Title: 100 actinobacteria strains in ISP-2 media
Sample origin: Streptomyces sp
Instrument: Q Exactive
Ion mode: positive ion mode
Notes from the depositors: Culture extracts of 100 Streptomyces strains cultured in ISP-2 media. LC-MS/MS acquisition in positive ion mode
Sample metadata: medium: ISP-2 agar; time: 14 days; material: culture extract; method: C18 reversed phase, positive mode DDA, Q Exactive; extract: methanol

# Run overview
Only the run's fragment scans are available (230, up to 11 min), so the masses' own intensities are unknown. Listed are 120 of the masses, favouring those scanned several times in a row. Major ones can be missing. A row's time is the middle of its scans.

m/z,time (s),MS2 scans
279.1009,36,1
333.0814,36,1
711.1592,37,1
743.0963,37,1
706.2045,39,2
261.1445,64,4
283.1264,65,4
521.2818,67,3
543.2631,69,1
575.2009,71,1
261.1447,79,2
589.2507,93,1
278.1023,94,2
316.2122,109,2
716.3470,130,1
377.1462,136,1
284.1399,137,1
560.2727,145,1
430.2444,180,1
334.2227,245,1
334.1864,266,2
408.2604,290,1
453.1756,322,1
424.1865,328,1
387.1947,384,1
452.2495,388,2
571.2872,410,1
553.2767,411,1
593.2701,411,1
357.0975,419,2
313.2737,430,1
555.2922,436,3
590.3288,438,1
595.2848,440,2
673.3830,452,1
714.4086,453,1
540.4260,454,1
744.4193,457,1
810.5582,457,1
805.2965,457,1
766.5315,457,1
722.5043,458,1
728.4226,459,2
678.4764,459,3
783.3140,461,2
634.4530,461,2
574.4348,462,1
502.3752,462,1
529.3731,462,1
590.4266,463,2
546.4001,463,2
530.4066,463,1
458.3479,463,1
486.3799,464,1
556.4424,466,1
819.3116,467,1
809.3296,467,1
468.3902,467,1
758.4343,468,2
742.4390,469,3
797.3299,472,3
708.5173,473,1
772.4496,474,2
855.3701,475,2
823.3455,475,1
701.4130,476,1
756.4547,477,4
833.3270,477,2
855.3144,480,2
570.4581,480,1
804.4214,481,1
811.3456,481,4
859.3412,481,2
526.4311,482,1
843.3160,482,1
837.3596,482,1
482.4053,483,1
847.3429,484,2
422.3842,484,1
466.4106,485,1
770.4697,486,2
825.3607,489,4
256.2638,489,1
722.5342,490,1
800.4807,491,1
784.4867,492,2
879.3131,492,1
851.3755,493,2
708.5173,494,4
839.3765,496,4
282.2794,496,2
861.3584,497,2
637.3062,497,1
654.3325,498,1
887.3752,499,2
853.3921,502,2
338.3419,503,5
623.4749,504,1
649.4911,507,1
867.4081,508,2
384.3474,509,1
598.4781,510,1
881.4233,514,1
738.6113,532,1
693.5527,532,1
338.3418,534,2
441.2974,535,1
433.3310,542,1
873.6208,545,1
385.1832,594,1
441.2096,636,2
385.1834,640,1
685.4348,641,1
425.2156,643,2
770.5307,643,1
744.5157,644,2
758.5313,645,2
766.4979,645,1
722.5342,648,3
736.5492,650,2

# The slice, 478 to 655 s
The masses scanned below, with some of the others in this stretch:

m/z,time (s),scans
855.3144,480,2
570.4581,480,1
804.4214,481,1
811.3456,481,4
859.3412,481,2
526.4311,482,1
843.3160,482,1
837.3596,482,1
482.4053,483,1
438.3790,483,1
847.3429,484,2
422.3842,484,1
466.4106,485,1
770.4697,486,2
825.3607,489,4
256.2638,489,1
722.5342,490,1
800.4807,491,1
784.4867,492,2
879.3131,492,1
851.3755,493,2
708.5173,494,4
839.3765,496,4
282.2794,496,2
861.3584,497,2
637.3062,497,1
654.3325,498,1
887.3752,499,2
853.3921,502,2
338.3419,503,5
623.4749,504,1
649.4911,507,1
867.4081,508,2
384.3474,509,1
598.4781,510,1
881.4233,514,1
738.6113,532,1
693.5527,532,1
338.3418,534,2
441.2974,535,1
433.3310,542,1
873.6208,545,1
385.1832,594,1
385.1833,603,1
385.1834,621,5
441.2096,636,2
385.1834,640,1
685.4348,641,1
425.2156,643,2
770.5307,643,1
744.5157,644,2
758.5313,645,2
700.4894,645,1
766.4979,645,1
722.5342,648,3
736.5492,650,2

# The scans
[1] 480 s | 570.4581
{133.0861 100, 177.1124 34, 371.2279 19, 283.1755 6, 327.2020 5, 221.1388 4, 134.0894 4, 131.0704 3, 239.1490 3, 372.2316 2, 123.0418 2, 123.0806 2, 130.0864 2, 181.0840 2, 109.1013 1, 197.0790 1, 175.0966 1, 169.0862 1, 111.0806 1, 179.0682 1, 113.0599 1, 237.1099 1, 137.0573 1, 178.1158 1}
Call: Likely formula C29H60O9 ([M+NH4]+, ion C29H64NO9+). (p = 0.92). Likely class: Organooxygen compounds.
Possible structures for C29H60O9 [M+NH4]+ (probability):
CCCCCCCCCCCC(C)OCCOCCOCCOCCOCCOCCOCCOCCO, p=0.27
CCCCCCCCCCCCCOCCOCCOCCOCCOCCOCCOCCOCCO, p=0.18
not listed, p=0.55
Fragment ions:
371.2279 = C16H35O9+
327.2020 = C14H31O8+
283.1755 = C12H27O7+
221.1388 = C10H21O5+
177.1124 = C8H17O4+
133.0861 = C6H13O3+

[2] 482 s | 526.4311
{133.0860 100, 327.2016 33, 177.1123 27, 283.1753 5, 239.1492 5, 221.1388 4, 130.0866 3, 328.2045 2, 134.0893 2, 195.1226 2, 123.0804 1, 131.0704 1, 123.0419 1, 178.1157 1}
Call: Likely formula C27H56O8 ([M+NH4]+, ion C27H60NO8+). (p = 0.98). Likely class: Organooxygen compounds.
Possible structures for C27H56O8 [M+NH4]+ (probability):
CCCCCCCCCCCCCOCCOCCOCCOCCOCCOCCOCCO, p=0.17
CCCCCCCCCCCC(C)OCCOCCOCCOCCOCCOCCOCCO (in silico), p=0.09
not listed, p=0.74
Fragment ions:
327.2016 = C14H31O8+
283.1753 = C12H27O7+
239.1492 = C10H23O6+

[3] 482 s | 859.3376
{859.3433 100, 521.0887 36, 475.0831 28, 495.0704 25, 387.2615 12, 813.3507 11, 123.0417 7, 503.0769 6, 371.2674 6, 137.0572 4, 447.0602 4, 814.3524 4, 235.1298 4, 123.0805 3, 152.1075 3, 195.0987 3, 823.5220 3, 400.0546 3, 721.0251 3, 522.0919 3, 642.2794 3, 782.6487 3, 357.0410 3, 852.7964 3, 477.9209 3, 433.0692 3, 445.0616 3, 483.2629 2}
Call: Low-mass fragments fit 152.1075 C9H14NO+, 123.0805 C8H11O+. Formula: undetermined. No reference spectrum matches.

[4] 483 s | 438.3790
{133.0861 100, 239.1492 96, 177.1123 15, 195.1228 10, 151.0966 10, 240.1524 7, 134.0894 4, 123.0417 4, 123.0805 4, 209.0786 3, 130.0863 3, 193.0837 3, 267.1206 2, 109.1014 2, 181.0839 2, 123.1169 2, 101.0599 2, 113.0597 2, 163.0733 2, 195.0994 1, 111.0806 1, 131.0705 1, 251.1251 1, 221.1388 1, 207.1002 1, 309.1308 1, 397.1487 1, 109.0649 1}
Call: Likely formula C23H48O6 ([M+NH4]+, ion C23H52NO6+). (p = 0.92). Likely class: Organooxygen compounds.
Possible structures for C23H48O6 [M+NH4]+ (probability):
2-[2-[2-[2-(2-tridecoxyethoxy)ethoxy]ethoxy]ethoxy]ethanol, CCCCCCCCCCCCCOCCOCCOCCOCCOCCO, p=0.13
CCCCCCCCCCCC(C)OCCOCCOCCOCCOCCO (in silico), p=0.12
not listed, p=0.75
Fragment ions:
239.1492 = C10H23O6+
195.1228 = C8H19O5+
151.0966 = C6H15O4+

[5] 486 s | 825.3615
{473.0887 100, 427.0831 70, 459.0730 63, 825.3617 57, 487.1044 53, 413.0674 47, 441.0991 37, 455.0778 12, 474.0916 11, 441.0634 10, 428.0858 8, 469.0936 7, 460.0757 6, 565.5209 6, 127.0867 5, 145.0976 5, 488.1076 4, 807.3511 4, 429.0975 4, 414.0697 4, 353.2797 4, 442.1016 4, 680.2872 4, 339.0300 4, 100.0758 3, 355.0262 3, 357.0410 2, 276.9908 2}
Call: Best ion formula, uncertain: C44H59KNaO11+. Another ion of the same compound would help confirm this.

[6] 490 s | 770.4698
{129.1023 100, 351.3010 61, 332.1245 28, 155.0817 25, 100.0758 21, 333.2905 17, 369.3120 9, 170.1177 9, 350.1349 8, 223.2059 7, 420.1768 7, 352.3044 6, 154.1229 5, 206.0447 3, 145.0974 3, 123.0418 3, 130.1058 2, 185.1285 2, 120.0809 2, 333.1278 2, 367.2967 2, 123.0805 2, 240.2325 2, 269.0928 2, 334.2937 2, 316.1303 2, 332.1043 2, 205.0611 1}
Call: [M+H]+ of C41H63N5O9; a weak lead is Nocardimicin E, CCCCCCCCCCCCCC(OC(=O)C(CCCCN(O)C(C)=O)NC(=O)c1coc(-c2ccccc2O)n1)C(C)C(=O)NC1CCCCNC1=O or something close to it. (p = 0.50).
Fragment ions:
369.3120 = C21H41N2O3+
351.3010 = C21H39N2O2+
350.1349 = C16H20N3O6+
333.2905 = C21H37N2O+
332.1245 = C16H18N3O5+
223.2059 = C15H27O+
170.1177 = C9H16NO2+
155.0817 = C7H11N2O2+
154.1229 = C9H16NO+
129.1023 = C6H13N2O+
100.0758 = C5H10NO+

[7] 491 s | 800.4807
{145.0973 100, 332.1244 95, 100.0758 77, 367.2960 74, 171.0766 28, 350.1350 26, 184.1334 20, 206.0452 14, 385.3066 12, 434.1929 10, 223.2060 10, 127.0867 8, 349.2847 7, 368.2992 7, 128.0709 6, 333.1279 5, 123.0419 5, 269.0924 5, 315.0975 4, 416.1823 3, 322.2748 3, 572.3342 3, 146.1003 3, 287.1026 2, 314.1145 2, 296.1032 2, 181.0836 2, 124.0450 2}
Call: Likely formula C42H65N5O10 ([M+H]+, ion C42H66N5O10+). (p = 0.72).
Possible structures for C42H65N5O10 [M+H]+ (probability):
CCCCCCCCCCCCCCCC(OC(=O)C(CCCCN(O)C=O)NC(=O)c1coc(-c2ccccc2O)n1)C(C)C(=O)NC1CCCCN(O)C1=O, p=0.21
not listed, p=0.79
Fragment ions:
434.1929 = C21H28N3O7+
385.3066 = C21H41N2O4+
367.2960 = C21H39N2O3+
350.1350 = C16H20N3O6+
349.2847 = C21H37N2O2+
332.1244 = C16H18N3O5+
315.0975 = C16H15N2O5+
269.0924 = C15H13N2O3+
223.2060 = C15H27O+
184.1334 = C10H18NO2+
171.0766 = C7H11N2O3+
145.0973 = C6H13N2O2+
128.0709 = C6H10NO2+
127.0867 = C6H11N2O+
100.0758 = C5H10NO+

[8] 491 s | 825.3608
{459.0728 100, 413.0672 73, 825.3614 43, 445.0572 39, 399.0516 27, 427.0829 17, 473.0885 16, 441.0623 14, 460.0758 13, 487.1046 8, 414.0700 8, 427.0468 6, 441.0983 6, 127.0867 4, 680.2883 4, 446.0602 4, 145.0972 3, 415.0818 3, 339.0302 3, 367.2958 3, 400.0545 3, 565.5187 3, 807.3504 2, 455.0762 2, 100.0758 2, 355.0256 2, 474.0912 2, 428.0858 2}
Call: Best ion formula, uncertain: C44H59KNaO11+. Another ion of the same compound would help confirm this.

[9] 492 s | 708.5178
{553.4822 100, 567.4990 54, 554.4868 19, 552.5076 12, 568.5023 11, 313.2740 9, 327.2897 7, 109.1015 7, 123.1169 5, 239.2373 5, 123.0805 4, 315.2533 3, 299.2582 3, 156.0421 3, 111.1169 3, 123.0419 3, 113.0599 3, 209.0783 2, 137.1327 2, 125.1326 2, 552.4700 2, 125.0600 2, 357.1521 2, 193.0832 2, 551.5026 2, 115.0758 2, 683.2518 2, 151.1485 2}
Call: Composition C37H75NO9P+; not identified further. (p = 0.94).
Fragment ions:
567.4990 = C35H67O5+
553.4822 = C34H65O5+
327.2897 = C20H39O3+
313.2740 = C19H37O3+
239.2373 = C16H31O+
123.1169 = C9H15+
109.1015 = C8H13+

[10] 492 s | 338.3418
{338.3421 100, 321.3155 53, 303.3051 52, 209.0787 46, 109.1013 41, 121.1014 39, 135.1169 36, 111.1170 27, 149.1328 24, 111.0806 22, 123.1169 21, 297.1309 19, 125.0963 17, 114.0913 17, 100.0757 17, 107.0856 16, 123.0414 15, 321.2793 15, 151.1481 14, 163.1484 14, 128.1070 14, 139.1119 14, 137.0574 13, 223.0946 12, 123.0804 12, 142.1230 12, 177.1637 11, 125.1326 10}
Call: A weak lead: FA 22:1 amide, C22H43NO, [M+H]+. (p = 0.58).
Fragment ions:
338.3421 = C22H44NO+ (precursor)
321.3155 = C22H41O+ loss of NH3
303.3051 = C22H39+ loss of H2O + NH3
177.1637 = C13H21+
163.1484 = C12H19+
151.1481 = C11H19+
149.1328 = C11H17+
142.1230 = C8H16NO+
139.1119 = C9H15O+
135.1169 = C10H15+
128.1070 = C7H14NO+
125.1326 = C9H17+
125.0963 = C8H13O+
123.1169 = C9H15+
123.0804 = C8H11O+
121.1014 = C9H13+
114.0913 = C6H12NO+
111.1170 = C8H15+
111.0806 = C7H11O+
109.1013 = C8H13+
107.0856 = C8H11+
100.0757 = C5H10NO+

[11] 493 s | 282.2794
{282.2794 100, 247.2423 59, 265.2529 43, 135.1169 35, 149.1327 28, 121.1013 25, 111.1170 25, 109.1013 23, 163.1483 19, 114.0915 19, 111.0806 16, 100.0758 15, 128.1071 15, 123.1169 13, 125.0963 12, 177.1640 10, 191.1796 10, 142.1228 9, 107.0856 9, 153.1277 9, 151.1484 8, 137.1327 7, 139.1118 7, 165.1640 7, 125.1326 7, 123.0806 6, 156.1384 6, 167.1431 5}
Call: A weak lead: FA 18:1 amide, C18H35NO, [M+H]+. (p = 0.52).
Fragment ions:
282.2794 = C18H36NO+ (precursor)
265.2529 = C18H33O+ loss of NH3
247.2423 = C18H31+ loss of H2O + NH3
167.1431 = C11H19O+
165.1640 = C12H21+
156.1384 = C9H18NO+
153.1277 = C10H17O+
151.1484 = C11H19+
149.1327 = C11H17+
142.1228 = C8H16NO+
139.1118 = C9H15O+
137.1327 = C10H17+
135.1169 = C10H15+
128.1071 = C7H14NO+
125.1326 = C9H17+
125.0963 = C8H13O+
123.1169 = C9H15+
123.0806 = C8H11O+
121.1013 = C9H13+
114.0915 = C6H12NO+
111.1170 = C8H15+
111.0806 = C7H11O+
109.1013 = C8H13+
107.0856 = C8H11+
100.0758 = C5H10NO+

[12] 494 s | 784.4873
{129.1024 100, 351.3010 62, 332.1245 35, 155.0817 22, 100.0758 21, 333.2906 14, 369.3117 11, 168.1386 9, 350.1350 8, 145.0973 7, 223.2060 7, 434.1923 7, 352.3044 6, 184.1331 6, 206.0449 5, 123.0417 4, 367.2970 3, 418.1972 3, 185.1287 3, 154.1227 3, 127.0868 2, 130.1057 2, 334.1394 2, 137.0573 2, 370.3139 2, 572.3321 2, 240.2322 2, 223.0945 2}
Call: Best ion formula, uncertain: C42H66N5O9+. A better scan would help confirm this. (p = 0.64).
Fragment ions:
434.1923 = C21H28N3O7+
369.3117 = C21H41N2O3+
351.3010 = C21H39N2O2+
350.1350 = C16H20N3O6+
333.2906 = C21H37N2O+
332.1245 = C16H18N3O5+
223.2060 = C15H27O+
206.0449 = C10H8NO4+
184.1331 = C10H18NO2+
168.1386 = C10H18NO+
155.0817 = C7H11N2O2+
145.0973 = C6H13N2O2+
129.1024 = C6H13N2O+
100.0758 = C5H10NO+

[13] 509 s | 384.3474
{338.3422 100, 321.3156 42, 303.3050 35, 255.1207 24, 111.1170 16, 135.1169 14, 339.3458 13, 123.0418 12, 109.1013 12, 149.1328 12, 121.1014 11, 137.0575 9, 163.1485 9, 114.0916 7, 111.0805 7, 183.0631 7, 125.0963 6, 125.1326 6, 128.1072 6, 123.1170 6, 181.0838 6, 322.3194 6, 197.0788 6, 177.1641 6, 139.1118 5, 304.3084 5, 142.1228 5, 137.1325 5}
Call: Likely formula C23H45NO3 ([M+H]+, ion C23H46NO3+). (p = 0.98).
Fragment ions:
338.3422 = C22H44NO+ loss of CH2O2
321.3156 = C22H41O+ loss of CH5NO2
303.3050 = C22H39+
177.1641 = C13H21+
163.1485 = C12H19+
149.1328 = C11H17+
142.1228 = C8H16NO+
139.1118 = C9H15O+
137.1325 = C10H17+
135.1169 = C10H15+
128.1072 = C7H14NO+
125.1326 = C9H17+
125.0963 = C8H13O+
123.1170 = C9H15+
121.1014 = C9H13+
114.0916 = C6H12NO+
111.1170 = C8H15+
111.0805 = C7H11O+
109.1013 = C8H13+

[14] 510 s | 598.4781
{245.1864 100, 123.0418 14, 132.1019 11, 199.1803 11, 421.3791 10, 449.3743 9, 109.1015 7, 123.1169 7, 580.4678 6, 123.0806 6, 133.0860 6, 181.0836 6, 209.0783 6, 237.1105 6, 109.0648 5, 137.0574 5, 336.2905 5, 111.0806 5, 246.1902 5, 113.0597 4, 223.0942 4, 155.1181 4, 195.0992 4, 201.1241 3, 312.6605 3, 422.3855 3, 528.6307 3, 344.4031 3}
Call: Best ion formula, uncertain: C33H64N3O6+. (p = 0.87).
Fragment ions:
580.4678 = C33H62N3O5+ loss of H2O
449.3743 = C27H49N2O3+
421.3791 = C26H49N2O2+
336.2905 = C21H38NO2+
245.1864 = C12H25N2O3+
199.1803 = C11H23N2O+
132.1019 = C6H14NO2+
123.1169 = C9H15+
123.0806 = C8H11O+
123.0418 = C5H5N3O+•
113.0597 = C6H9O2+
111.0806 = C7H11O+
109.1015 = C8H13+
109.0648 = C7H9O+

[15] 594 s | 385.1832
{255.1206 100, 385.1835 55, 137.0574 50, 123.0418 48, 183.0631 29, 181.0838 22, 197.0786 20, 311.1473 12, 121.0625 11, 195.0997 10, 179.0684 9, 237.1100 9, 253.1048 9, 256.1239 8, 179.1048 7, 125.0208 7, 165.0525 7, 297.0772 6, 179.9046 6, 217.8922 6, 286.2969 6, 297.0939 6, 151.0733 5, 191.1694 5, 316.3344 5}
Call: Best ion formula, uncertain: C17H30NaO8+. (p = 0.60).
Fragment ions:
385.1835 = C17H30NaO8+ (precursor)
297.0939 = C12H18NaO7+ loss of C5H12O
255.1206 = C11H20NaO5+
253.1048 = C11H18NaO5+
237.1100 = C11H18NaO4+
197.0786 = C8H14NaO4+
195.0997 = C9H16NaO3+
183.0631 = C7H12NaO4+
181.0838 = C8H14NaO3+
179.1048 = C9H16NaO2+
179.0684 = C8H12NaO3+
165.0525 = C7H10NaO3+
151.0733 = C7H12NaO2+
137.0574 = C6H10NaO2+
125.0208 = C4H6NaO3+
123.0418 = C5H8NaO2+
121.0625 = C6H10NaO+

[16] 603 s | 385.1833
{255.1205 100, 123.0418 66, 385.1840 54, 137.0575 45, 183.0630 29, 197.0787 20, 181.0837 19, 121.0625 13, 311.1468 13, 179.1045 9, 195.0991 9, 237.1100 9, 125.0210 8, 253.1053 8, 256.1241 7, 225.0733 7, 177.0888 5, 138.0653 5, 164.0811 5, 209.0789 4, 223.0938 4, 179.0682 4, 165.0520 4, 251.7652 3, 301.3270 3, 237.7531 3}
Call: Best ion formula, uncertain: C17H30NaO8+. (p = 0.60).
Fragment ions:
385.1840 = C17H30NaO8+ (precursor)
311.1468 = C14H24NaO6+ loss of C3H6O2
255.1205 = C11H20NaO5+
253.1053 = C11H18NaO5+
237.1100 = C11H18NaO4+
225.0733 = C9H14NaO5+
223.0938 = C10H16NaO4+
209.0789 = C9H14NaO4+
197.0787 = C8H14NaO4+
195.0991 = C9H16NaO3+
183.0630 = C7H12NaO4+
181.0837 = C8H14NaO3+
179.1045 = C9H16NaO2+
177.0888 = C9H14NaO2+
137.0575 = C6H10NaO2+
125.0210 = C4H6NaO3+
123.0418 = C5H8NaO2+
121.0625 = C6H10NaO+

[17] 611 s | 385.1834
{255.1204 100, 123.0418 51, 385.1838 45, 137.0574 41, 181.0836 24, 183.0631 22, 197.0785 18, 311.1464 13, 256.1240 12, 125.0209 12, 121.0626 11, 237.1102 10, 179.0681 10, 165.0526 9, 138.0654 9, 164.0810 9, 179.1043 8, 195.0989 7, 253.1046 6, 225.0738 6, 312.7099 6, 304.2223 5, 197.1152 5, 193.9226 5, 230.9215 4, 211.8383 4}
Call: Best ion formula, uncertain: C17H30NaO8+. (p = 0.60).
Fragment ions:
385.1838 = C17H30NaO8+ (precursor)
311.1464 = C14H24NaO6+ loss of C3H6O2
255.1204 = C11H20NaO5+
253.1046 = C11H18NaO5+
237.1102 = C11H18NaO4+
225.0738 = C9H14NaO5+
197.1152 = C9H18NaO3+
197.0785 = C8H14NaO4+
195.0989 = C9H16NaO3+
183.0631 = C7H12NaO4+
181.0836 = C8H14NaO3+
179.1043 = C9H16NaO2+
179.0681 = C8H12NaO3+
165.0526 = C7H10NaO3+
137.0574 = C6H10NaO2+
125.0209 = C4H6NaO3+
123.0418 = C5H8NaO2+
121.0626 = C6H10NaO+

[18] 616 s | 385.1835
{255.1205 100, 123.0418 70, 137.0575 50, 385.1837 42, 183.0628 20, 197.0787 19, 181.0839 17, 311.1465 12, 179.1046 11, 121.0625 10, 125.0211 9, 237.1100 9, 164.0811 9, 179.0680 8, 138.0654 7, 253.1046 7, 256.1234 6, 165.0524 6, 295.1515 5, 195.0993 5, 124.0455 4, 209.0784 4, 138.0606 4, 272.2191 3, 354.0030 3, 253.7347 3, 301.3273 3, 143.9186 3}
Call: Best ion formula, uncertain: C17H30NaO8+. (p = 0.60).
Fragment ions:
385.1837 = C17H30NaO8+ (precursor)
311.1465 = C14H24NaO6+ loss of C3H6O2
295.1515 = C14H24NaO5+ loss of C3H6O3
255.1205 = C11H20NaO5+
253.1046 = C11H18NaO5+
237.1100 = C11H18NaO4+
197.0787 = C8H14NaO4+
195.0993 = C9H16NaO3+
183.0628 = C7H12NaO4+
181.0839 = C8H14NaO3+
179.1046 = C9H16NaO2+
179.0680 = C8H12NaO3+
165.0524 = C7H10NaO3+
137.0575 = C6H10NaO2+
125.0211 = C4H6NaO3+
123.0418 = C5H8NaO2+
121.0625 = C6H10NaO+

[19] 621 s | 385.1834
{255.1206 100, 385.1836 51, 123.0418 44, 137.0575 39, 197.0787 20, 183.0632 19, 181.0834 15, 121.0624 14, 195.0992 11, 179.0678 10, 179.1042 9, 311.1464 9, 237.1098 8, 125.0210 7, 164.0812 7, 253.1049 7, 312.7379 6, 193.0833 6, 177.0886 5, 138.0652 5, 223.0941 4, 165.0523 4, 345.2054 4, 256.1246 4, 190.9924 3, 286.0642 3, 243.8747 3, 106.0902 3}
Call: Best ion formula, uncertain: C17H30NaO8+. (p = 0.60).
Fragment ions:
385.1836 = C17H30NaO8+ (precursor)
311.1464 = C14H24NaO6+ loss of C3H6O2
255.1206 = C11H20NaO5+
253.1049 = C11H18NaO5+
237.1098 = C11H18NaO4+
223.0941 = C10H16NaO4+
197.0787 = C8H14NaO4+
195.0992 = C9H16NaO3+
193.0833 = C9H14NaO3+
183.0632 = C7H12NaO4+
181.0834 = C8H14NaO3+
179.1042 = C9H16NaO2+
179.0678 = C8H12NaO3+
177.0886 = C9H14NaO2+
137.0575 = C6H10NaO2+
125.0210 = C4H6NaO3+
123.0418 = C5H8NaO2+
121.0624 = C6H10NaO+

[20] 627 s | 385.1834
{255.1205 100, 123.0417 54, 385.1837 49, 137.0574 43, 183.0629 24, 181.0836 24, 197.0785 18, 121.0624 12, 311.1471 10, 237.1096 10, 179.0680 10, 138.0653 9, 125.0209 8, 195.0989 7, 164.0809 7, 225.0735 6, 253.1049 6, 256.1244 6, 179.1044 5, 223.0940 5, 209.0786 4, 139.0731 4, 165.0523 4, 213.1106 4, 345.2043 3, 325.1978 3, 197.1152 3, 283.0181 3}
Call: Best ion formula, uncertain: C17H30NaO8+. (p = 0.60).
Fragment ions:
385.1837 = C17H30NaO8+ (precursor)
311.1471 = C14H24NaO6+ loss of C3H6O2
255.1205 = C11H20NaO5+
253.1049 = C11H18NaO5+
237.1096 = C11H18NaO4+
225.0735 = C9H14NaO5+
223.0940 = C10H16NaO4+
197.0785 = C8H14NaO4+
195.0989 = C9H16NaO3+
183.0629 = C7H12NaO4+
181.0836 = C8H14NaO3+
179.1044 = C9H16NaO2+
179.0680 = C8H12NaO3+
137.0574 = C6H10NaO2+
125.0209 = C4H6NaO3+
123.0417 = C5H8NaO2+
121.0624 = C6H10NaO+

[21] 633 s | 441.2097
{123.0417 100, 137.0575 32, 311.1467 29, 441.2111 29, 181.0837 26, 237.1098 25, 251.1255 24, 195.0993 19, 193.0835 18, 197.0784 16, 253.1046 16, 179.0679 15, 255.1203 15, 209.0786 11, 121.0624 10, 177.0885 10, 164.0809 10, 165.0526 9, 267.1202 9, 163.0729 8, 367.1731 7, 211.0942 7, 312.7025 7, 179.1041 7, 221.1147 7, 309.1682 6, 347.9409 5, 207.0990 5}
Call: Likely formula C20H34O9 ([M+Na]+, ion C20H34NaO9+). (p = 0.85).
Fragment ions:
441.2111 = C20H34NaO9+ (precursor)
311.1467 = C14H24NaO6+
309.1682 = C15H26NaO5+
267.1202 = C12H20NaO5+
255.1203 = C11H20NaO5+
253.1046 = C11H18NaO5+
251.1255 = C12H20NaO4+
237.1098 = C11H18NaO4+
221.1147 = C11H18NaO3+
211.0942 = C9H16NaO4+
209.0786 = C9H14NaO4+
207.0990 = C10H16NaO3+
197.0784 = C8H14NaO4+
195.0993 = C9H16NaO3+
193.0835 = C9H14NaO3+
181.0837 = C8H14NaO3+
179.1041 = C9H16NaO2+
179.0679 = C8H12NaO3+
177.0885 = C9H14NaO2+
165.0526 = C7H10NaO3+
163.0729 = C8H12NaO2+
137.0575 = C6H10NaO2+
123.0417 = C5H8NaO2+
121.0624 = C6H10NaO+

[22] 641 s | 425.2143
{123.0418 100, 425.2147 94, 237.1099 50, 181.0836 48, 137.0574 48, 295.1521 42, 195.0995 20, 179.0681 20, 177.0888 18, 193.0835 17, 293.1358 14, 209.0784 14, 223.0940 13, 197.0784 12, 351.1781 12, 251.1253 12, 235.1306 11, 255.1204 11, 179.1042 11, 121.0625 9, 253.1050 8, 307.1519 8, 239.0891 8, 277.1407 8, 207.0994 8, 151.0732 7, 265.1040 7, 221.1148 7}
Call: Likely formula C20H34O8 ([M+Na]+, ion C20H34NaO8+). (p = 0.92).
Fragment ions:
425.2147 = C20H34NaO8+ (precursor)
351.1781 = C17H28NaO6+ loss of C3H6O2
307.1519 = C15H24NaO5+
295.1521 = C14H24NaO5+
293.1358 = C14H22NaO5+
277.1407 = C14H22NaO4+
265.1040 = C12H18NaO5+
255.1204 = C11H20NaO5+
253.1050 = C11H18NaO5+
251.1253 = C12H20NaO4+
239.0891 = C10H16NaO5+
237.1099 = C11H18NaO4+
235.1306 = C12H20NaO3+
223.0940 = C10H16NaO4+
221.1148 = C11H18NaO3+
209.0784 = C9H14NaO4+
207.0994 = C10H16NaO3+
197.0784 = C8H14NaO4+
195.0995 = C9H16NaO3+
193.0835 = C9H14NaO3+
181.0836 = C8H14NaO3+
179.1042 = C9H16NaO2+
179.0681 = C8H12NaO3+
177.0888 = C9H14NaO2+
151.0732 = C7H12NaO2+
137.0574 = C6H10NaO2+
123.0418 = C5H8NaO2+
121.0625 = C6H10NaO+

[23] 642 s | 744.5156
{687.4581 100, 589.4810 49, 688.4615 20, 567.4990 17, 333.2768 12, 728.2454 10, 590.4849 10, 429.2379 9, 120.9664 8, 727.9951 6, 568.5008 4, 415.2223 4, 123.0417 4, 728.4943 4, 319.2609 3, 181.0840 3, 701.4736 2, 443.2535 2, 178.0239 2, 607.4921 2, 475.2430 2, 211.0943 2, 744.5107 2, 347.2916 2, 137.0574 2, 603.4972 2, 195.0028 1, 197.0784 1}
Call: A weak lead: PE 33:0;O, C38H76NO9P, [M+Na]+. Another ion of the same compound would help confirm this. (p = 0.71).
Fragment ions:
744.5107 = C38H76NNaO9P+ (precursor)
687.4581 = C35H69NaO9P+ loss of C3H7N
429.2379 = C20H39NaO6P+
415.2223 = C19H37NaO6P+
333.2768 = C20H38NaO2+

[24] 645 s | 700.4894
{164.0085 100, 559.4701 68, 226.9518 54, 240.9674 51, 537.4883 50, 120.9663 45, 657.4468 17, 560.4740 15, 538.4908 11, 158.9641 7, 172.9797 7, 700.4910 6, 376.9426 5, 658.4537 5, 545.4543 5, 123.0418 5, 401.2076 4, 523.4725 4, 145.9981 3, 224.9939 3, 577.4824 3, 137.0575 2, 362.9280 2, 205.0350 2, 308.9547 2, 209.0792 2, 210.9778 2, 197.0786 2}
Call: Likely formula C36H72NO8P ([M+Na]+, ion C36H72NNaO8P+). (p = 0.95). Likely class: Glycerophospholipids.
Fragment ions:
700.4910 = C36H72NNaO8P+ (precursor)
657.4468 = C34H67NaO8P+ loss of C2H5N
559.4701 = C34H64NaO4+
401.2076 = C18H35NaO6P+
164.0085 = C2H8NNaO4P+
123.0418 = C5H8NaO2+

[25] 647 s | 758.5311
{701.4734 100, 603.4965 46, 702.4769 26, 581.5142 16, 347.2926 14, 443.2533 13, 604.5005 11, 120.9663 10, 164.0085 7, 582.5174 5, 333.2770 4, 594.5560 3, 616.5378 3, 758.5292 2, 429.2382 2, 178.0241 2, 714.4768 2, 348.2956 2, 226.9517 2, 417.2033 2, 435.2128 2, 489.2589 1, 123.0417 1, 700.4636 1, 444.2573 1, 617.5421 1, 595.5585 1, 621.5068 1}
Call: A weak lead: PE 34:0;O, C39H78NO9P, [M+Na]+. (p = 0.61).
Fragment ions:
758.5292 = C39H78NNaO9P+ (precursor)
701.4734 = C36H71NaO9P+ loss of C3H7N
443.2533 = C21H41NaO6P+
164.0085 = C2H8NNaO4P+

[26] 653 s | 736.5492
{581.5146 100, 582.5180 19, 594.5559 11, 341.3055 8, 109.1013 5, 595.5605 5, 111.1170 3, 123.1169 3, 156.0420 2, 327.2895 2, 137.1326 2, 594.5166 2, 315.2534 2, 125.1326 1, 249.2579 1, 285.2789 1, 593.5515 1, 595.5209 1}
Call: Best ion formula, uncertain: C39H79NO9P+. (p = 0.74). Likely class: Glycerophospholipids.
Fragment ions:
581.5146 = C36H69O5+
341.3055 = C21H41O3+
109.1013 = C8H13+

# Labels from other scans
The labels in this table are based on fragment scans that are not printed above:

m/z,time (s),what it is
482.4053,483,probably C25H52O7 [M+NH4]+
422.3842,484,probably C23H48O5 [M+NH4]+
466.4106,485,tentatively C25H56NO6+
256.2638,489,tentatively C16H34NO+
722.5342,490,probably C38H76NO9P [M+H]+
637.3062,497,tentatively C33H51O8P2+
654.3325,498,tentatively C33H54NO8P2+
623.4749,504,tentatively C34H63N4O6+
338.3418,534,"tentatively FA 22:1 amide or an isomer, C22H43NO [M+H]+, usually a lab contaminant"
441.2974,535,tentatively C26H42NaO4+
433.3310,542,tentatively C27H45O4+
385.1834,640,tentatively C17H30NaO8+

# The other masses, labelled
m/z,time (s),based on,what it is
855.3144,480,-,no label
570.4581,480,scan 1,probably C29H60O9 [M+NH4]+
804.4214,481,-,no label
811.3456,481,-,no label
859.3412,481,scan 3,no label
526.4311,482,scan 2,probably C27H56O8 [M+NH4]+
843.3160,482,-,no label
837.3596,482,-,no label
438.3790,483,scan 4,probably C23H48O6 [M+NH4]+
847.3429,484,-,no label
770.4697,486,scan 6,"tentatively Nocardimicin E or an isomer, C41H63N5O9 [M+H]+"
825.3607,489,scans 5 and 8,tentatively C44H59KNaO11+
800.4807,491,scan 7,probably C42H65N5O10 [M+H]+
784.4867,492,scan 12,tentatively C42H66N5O9+
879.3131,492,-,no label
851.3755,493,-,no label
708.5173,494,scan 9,C37H75NO9P+
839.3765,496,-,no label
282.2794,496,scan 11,"tentatively FA 18:1 amide, C18H35NO [M+H]+, usually a lab contaminant"
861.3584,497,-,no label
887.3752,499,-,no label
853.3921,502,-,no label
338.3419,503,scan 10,"tentatively FA 22:1 amide, C22H43NO [M+H]+, usually a lab contaminant"
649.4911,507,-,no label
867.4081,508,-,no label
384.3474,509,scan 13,probably C23H45NO3 [M+H]+
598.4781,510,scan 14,tentatively C33H64N3O6+
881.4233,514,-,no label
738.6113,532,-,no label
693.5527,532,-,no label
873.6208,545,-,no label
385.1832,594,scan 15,tentatively C17H30NaO8+
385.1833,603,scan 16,tentatively C17H30NaO8+
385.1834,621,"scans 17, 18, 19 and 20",tentatively C17H30NaO8+
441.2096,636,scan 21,probably C20H34O9 [M+Na]+
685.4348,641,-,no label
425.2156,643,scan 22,probably C20H34O8 [M+Na]+
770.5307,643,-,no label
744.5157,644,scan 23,"tentatively PE 33:0;O, C38H76NO9P [M+Na]+"
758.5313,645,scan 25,"tentatively PE 34:0;O, C39H78NO9P [M+Na]+"
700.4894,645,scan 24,probably C36H72NO8P [M+Na]+
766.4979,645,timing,probably [M+2Na-H]+ of the molecule that gives 744.5157 (tentatively PE 33:0;O)
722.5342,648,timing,probably [M+H]+ of the molecule that gives 744.5157 (tentatively PE 33:0;O)
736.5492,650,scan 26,tentatively C39H79NO9P+

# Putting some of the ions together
- At 644 s, 3 masses probably come from one molecule, tentatively PE 33:0;O (C38H76NO9P): 744.5157 [M+Na]+, 722.5342 [M+H]+ and 766.4979 [M+2Na-H]+.